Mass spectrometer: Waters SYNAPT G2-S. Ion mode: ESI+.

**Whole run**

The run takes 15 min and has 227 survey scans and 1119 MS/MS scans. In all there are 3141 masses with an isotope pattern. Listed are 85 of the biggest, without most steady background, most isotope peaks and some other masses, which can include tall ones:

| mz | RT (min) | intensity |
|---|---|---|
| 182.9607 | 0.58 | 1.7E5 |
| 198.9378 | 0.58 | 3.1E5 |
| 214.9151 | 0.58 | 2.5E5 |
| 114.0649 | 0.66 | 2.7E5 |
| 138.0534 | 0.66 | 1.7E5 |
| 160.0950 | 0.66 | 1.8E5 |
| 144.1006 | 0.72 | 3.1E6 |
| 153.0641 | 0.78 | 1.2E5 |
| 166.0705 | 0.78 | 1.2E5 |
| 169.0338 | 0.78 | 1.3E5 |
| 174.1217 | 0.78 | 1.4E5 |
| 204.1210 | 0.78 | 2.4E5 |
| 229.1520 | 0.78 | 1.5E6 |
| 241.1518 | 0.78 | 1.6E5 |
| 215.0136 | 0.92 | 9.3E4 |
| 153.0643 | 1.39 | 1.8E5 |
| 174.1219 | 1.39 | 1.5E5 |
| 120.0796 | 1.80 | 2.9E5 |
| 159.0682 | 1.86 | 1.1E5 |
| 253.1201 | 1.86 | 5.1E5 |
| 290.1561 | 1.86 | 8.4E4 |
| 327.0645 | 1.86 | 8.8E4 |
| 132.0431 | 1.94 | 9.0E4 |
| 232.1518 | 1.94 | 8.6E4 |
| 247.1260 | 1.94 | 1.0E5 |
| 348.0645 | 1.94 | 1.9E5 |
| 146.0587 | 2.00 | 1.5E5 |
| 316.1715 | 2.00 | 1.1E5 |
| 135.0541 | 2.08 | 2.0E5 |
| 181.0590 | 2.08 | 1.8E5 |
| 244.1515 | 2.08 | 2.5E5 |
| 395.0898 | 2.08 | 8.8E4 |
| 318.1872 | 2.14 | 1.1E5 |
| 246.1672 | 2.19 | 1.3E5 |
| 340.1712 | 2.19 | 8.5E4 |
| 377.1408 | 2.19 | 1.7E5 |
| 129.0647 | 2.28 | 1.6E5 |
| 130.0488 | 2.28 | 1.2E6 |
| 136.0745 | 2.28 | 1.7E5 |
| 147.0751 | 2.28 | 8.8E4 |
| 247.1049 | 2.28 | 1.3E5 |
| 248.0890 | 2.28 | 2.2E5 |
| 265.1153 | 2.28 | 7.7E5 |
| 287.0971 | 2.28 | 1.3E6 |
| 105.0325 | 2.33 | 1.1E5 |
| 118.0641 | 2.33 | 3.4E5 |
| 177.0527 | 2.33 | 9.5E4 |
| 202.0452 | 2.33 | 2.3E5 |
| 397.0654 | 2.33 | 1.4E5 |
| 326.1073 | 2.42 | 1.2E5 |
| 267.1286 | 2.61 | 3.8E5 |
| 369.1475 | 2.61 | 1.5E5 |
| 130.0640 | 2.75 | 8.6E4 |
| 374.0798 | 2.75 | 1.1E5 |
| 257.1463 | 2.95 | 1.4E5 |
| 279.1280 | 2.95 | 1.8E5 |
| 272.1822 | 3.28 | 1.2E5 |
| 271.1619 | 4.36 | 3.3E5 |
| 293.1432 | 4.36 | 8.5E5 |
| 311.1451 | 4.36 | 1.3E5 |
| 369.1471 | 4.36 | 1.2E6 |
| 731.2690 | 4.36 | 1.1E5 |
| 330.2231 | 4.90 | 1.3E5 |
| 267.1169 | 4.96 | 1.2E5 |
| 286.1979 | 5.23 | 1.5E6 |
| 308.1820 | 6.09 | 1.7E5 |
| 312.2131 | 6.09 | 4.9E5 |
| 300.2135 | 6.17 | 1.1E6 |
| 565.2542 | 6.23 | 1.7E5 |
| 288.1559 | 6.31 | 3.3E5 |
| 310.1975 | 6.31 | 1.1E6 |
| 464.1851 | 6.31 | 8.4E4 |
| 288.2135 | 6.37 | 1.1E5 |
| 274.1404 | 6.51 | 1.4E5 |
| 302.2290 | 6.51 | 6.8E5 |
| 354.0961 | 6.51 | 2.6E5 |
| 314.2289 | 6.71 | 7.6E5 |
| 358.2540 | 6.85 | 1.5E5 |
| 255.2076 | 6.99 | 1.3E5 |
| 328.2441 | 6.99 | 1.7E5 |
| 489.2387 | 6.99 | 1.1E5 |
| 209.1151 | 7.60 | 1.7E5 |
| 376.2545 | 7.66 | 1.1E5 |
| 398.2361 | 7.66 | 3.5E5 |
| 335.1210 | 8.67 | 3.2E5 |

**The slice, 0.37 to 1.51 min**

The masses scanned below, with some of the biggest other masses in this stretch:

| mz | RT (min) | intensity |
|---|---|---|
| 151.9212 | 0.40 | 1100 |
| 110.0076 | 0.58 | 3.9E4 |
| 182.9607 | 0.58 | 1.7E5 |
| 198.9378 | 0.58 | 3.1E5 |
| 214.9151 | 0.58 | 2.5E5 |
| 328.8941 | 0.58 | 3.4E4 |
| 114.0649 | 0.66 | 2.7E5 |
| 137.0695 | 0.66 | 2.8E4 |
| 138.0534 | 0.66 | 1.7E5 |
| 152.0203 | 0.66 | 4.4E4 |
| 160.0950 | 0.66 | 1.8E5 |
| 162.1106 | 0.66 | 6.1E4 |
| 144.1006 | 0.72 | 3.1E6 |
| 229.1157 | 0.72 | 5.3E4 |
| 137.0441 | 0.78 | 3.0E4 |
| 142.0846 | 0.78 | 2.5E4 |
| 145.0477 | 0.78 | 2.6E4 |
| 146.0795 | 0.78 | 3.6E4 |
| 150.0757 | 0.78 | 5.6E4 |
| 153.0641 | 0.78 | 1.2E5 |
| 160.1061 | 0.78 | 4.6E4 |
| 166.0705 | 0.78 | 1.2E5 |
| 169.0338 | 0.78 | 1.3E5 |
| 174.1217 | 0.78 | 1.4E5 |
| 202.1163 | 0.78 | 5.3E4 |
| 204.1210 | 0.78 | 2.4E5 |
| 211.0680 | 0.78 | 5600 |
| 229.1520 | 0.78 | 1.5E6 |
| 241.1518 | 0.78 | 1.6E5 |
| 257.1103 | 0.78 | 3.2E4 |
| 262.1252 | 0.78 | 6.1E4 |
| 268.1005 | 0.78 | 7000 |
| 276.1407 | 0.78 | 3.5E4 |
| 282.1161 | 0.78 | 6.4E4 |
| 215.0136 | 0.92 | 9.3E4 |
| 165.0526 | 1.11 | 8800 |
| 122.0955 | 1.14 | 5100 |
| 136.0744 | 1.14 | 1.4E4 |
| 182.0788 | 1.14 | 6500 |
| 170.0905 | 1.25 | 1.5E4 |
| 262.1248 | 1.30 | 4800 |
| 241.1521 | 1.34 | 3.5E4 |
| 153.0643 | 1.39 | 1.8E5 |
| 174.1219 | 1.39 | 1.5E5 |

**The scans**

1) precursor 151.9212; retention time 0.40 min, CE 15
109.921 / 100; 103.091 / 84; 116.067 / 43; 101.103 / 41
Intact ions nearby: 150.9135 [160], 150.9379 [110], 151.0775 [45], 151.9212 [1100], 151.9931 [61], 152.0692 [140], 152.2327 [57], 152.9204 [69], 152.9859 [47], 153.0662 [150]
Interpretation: Likely inorganic or metal-containing ion. This scan alone may not settle the call. Confidence 0.61.

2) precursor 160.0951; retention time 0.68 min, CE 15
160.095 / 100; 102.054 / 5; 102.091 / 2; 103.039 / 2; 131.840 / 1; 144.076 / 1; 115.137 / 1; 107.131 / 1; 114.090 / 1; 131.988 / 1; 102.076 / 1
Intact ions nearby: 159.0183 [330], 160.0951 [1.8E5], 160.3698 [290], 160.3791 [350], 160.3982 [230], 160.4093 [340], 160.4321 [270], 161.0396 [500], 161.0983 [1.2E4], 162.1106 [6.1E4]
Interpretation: Mass differences fit CH2O2 to 114.090. Low-mass fragments fit 144.076 C5H10N3O2+, 103.039 C4H7O3+. Formula: undetermined. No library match.

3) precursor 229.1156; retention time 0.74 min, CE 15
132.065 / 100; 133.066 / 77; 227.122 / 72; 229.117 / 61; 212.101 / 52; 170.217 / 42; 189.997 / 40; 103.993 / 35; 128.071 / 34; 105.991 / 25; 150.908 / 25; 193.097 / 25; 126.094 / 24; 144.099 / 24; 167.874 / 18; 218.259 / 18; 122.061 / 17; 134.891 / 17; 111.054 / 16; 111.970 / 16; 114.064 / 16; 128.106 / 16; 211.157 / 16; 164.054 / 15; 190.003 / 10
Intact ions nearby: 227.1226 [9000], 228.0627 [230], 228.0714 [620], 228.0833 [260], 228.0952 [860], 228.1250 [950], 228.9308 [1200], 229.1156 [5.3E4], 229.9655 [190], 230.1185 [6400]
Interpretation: Low-mass fragments fit 132.065 C5H10NO3+. Formula: undetermined. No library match.

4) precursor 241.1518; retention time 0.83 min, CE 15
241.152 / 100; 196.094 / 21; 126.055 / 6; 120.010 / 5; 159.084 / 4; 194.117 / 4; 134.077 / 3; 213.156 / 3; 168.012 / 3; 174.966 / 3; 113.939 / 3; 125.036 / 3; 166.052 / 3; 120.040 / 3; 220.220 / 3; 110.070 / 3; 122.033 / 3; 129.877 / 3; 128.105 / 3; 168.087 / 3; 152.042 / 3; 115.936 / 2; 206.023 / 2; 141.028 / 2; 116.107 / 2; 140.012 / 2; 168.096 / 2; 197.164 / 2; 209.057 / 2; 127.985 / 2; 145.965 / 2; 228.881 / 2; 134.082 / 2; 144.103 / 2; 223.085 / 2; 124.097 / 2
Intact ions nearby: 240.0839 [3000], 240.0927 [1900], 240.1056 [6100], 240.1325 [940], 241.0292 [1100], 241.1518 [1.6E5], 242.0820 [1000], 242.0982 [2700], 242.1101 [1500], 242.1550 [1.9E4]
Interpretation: Mass differences fit CO to 213.156, C2H7N to 196.094. Formula: undetermined. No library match.

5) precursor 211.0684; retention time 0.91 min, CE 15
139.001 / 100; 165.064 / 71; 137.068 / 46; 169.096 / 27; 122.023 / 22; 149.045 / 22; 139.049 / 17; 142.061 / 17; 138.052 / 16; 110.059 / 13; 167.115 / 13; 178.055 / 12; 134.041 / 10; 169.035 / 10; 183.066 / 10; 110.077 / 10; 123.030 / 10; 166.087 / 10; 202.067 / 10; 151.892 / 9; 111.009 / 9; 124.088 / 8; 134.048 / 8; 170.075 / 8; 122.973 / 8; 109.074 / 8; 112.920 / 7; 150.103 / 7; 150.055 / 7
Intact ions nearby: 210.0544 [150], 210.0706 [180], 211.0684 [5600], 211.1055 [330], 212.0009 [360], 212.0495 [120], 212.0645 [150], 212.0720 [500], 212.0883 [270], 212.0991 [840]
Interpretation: Mass differences fit CH2O2 to 165.064, C2H2O3 to 137.068. Formula: undetermined. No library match.

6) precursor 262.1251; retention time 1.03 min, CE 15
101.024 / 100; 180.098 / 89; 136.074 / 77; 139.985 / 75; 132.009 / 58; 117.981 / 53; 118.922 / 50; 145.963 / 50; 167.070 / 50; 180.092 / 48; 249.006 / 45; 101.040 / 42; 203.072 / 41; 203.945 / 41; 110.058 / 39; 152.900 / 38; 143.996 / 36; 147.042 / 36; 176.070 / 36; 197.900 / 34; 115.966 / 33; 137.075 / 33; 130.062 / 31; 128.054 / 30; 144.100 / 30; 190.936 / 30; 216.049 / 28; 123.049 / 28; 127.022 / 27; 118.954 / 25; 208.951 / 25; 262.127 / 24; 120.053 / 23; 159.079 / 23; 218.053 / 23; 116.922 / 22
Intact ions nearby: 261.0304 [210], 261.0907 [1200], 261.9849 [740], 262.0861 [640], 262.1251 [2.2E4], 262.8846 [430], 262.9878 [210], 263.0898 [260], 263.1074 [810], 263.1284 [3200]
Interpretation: Low-mass fragments fit 101.040 C8H5+. Formula: undetermined. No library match.

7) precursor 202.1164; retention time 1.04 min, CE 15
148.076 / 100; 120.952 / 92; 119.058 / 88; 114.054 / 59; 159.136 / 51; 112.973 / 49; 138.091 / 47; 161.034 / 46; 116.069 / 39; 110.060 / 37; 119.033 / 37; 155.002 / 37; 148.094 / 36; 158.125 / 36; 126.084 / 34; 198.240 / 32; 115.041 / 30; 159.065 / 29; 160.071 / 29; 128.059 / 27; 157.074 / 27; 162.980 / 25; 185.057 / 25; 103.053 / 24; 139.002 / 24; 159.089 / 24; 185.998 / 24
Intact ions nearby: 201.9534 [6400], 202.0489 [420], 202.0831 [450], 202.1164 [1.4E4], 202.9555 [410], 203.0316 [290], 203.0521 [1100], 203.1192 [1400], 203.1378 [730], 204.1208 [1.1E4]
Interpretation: Mass differences fit C3H6 to 160.071. Low-mass fragments fit 116.069 C5H10NO2+. Formula: undetermined. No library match.

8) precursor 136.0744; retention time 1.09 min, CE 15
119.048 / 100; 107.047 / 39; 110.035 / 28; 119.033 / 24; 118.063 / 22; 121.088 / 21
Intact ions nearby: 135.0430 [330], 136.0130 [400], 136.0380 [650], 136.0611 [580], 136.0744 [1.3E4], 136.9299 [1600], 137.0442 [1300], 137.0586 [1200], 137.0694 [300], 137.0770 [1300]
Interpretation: Mass differences fit NH3 to 119.048, H2O to 118.063. Composition C8H10NO+; not identified further. This scan alone may not settle the call.

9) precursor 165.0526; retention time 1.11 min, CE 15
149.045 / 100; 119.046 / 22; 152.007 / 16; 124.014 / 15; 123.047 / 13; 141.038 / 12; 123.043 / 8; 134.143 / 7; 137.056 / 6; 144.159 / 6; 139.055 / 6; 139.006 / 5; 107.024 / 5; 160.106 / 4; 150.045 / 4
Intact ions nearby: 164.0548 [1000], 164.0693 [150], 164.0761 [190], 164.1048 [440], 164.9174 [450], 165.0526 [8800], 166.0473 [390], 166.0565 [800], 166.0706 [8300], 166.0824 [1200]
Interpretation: Tentative composition C7H10NaO3+. This ion alone may not settle the call. Much of the strong signal is not assigned to this ion.

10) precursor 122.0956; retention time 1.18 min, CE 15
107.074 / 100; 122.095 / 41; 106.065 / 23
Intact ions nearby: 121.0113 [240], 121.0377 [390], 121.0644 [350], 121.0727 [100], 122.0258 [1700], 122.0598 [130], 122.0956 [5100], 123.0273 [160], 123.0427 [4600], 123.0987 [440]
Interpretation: Ion C8H12N+, likely [M+H]+ of C8H11N; structure open. This scan alone may not settle the call. Confidence 0.81.
Possible structures for C8H11N [M+H]+ (probability): 40% N,N-Dimethylaniline, CN(C)c1ccccc1; 3% 5-Ethyl-2-methylpyridine, CCc1ccc(C)nc1; 3% 2-propan-2-ylpyridine, CC(C)c1ccccn1; 54% none of these

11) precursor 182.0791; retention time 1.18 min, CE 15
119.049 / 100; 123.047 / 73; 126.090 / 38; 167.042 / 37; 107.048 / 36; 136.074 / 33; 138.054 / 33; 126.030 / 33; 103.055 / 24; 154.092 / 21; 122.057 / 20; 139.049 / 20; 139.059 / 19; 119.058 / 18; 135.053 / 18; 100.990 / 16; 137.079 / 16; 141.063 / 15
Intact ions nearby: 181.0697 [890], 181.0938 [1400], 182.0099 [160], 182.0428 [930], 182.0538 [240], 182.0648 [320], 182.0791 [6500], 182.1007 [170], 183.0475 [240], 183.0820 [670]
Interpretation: Mass differences fit CH2O2 to 136.074, C2H4O2 to 122.057, C2H5NO2 to 107.048. Formula: undetermined. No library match.

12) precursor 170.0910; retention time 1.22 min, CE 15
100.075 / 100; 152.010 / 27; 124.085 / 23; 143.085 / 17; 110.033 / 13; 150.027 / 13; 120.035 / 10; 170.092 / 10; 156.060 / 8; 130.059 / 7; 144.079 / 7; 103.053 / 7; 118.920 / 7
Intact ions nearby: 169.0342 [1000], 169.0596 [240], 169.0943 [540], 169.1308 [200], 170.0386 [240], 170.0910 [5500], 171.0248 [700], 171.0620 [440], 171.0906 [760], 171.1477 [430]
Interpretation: Mass differences fit CH2O2 to 124.085. Ion C7H12N3O2+, likely [M+H]+ of C7H11N3O2; structure open. This scan alone may not settle the call. Confidence 0.89.
Possible structures for C7H11N3O2 [M+H]+ (probability): 7% c1nc(CN2CCOCC2)no1 (in silico); 4% 1-(1,2,4-oxadiazol-3-ylmethyl)pyrrolidin-3-ol, OC1CCN(Cc2ncon2)C1; 89% none of these

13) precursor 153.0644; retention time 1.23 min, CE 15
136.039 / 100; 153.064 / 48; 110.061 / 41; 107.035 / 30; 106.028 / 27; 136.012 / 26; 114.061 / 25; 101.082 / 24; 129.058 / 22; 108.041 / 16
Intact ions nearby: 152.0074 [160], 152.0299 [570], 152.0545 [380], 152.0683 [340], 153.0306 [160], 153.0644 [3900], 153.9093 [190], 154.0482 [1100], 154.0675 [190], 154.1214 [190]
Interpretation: Mass differences fit NH3 to 136.039. [M+H]+ of C7H8N2O2; best candidate, uncertain: N1-Methyl-2-pyridone-5-carboxamide, Cn1cc(C(N)=O)ccc1=O. Confidence 0.68. Class: Pyridines and derivatives. This scan alone may not settle the call.
Possible structures for C7H8N2O2 [M+H]+ (probability): 68% N1-Methyl-2-pyridone-5-carboxamide, Cn1cc(C(N)=O)ccc1=O; 6% N1-Methyl-4-pyridone-3-carboxamide, Cn1ccc(=O)c(C(N)=O)c1; 26% none of these

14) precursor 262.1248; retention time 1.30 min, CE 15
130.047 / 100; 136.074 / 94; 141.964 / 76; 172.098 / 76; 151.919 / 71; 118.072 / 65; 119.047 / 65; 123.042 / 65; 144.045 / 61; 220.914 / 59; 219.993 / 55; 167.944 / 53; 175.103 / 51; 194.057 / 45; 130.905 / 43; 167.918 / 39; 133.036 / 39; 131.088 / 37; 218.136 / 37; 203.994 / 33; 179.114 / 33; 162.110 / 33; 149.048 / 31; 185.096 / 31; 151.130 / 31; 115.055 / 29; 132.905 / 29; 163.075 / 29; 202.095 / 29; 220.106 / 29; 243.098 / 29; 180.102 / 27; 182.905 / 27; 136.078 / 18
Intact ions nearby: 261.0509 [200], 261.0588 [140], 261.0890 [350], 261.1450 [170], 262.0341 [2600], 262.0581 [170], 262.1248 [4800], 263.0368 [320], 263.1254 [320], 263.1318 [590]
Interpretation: Mass differences fit CO2 to 218.136. Low-mass fragments fit 115.055 C9H7+. Formula: undetermined. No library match.

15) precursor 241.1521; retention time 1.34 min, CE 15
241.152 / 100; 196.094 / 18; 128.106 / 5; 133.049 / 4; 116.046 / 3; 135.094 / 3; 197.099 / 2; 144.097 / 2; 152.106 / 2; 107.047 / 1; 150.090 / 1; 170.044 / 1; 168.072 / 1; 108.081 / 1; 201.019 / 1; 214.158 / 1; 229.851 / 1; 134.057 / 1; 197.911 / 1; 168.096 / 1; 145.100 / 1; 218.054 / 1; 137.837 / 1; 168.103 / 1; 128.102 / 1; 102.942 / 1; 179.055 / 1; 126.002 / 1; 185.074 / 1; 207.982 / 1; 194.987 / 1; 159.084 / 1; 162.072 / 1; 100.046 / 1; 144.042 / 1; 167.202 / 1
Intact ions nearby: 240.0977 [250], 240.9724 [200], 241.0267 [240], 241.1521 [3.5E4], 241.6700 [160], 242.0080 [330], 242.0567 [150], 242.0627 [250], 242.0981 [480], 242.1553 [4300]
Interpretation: Mass differences fit C2H7N to 196.094. Formula: undetermined. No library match.

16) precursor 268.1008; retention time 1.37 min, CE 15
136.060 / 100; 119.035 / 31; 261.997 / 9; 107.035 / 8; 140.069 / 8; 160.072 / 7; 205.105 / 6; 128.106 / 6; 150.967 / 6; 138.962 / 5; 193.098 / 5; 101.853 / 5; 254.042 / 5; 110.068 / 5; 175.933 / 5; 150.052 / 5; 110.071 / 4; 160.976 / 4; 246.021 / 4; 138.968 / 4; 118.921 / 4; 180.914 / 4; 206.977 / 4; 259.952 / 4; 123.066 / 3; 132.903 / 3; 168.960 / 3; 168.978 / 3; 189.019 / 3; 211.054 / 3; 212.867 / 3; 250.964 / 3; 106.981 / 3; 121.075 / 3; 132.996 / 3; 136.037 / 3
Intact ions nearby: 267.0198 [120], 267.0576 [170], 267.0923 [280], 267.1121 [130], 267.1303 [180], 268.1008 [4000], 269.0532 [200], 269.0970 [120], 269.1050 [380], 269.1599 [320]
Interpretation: Mass differences fit C5H8O4 to 136.060. Formula candidates: C9H18NO8+ 0.10. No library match.

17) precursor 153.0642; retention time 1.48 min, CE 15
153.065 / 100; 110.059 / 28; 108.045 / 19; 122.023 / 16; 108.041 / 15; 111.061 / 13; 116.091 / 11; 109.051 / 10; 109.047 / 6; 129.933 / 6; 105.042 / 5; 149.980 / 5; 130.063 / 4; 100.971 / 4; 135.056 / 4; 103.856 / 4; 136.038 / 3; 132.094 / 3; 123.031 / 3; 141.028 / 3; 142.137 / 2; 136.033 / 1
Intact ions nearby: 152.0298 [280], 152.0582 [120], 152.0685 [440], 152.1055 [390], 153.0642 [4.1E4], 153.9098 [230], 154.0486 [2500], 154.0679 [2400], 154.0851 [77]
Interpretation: Mass differences fit NH3 to 136.038, CH5N to 122.023, HNCO to 110.059. Formula: undetermined. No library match.

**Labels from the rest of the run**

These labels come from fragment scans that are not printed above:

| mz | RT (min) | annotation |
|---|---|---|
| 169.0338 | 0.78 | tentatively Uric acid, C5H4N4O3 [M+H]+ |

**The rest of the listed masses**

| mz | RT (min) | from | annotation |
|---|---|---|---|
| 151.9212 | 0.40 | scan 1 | probably an inorganic or metal-containing ion |
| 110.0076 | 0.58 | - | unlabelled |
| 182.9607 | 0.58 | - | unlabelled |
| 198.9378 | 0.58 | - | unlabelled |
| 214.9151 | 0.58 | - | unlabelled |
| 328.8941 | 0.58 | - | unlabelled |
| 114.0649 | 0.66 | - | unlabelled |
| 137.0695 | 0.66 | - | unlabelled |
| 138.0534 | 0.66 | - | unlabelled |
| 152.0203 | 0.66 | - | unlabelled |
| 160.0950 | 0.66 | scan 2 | unlabelled |
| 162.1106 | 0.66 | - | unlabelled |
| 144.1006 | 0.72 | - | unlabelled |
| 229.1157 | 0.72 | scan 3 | unlabelled |
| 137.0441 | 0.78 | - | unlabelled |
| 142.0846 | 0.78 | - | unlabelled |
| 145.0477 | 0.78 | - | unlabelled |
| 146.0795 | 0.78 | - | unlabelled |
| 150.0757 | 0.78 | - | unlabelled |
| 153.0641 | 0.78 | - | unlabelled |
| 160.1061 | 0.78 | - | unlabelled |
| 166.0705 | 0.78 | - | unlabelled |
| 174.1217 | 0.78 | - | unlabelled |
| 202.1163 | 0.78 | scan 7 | unlabelled |
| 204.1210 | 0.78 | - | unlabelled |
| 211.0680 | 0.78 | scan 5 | unlabelled |
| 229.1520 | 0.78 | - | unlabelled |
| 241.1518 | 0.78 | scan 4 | unlabelled |
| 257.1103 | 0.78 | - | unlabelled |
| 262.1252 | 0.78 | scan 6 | unlabelled |
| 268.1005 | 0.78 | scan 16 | unlabelled |
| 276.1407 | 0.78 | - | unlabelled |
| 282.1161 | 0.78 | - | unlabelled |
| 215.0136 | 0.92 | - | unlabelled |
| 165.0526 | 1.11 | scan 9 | tentatively C7H10NaO3+ (the spectrum may be mixed) |
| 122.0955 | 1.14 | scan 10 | probably C8H11N [M+H]+ |
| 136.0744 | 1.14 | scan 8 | probably C8H10NO+ |
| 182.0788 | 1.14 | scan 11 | unlabelled |
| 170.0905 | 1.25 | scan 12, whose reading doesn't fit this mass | unlabelled |
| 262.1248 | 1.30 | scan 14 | unlabelled |
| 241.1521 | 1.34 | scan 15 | unlabelled |
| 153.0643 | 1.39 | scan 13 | tentatively N1-Methyl-2-pyridone-5-carboxamide, C7H8N2O2 [M+H]+ |
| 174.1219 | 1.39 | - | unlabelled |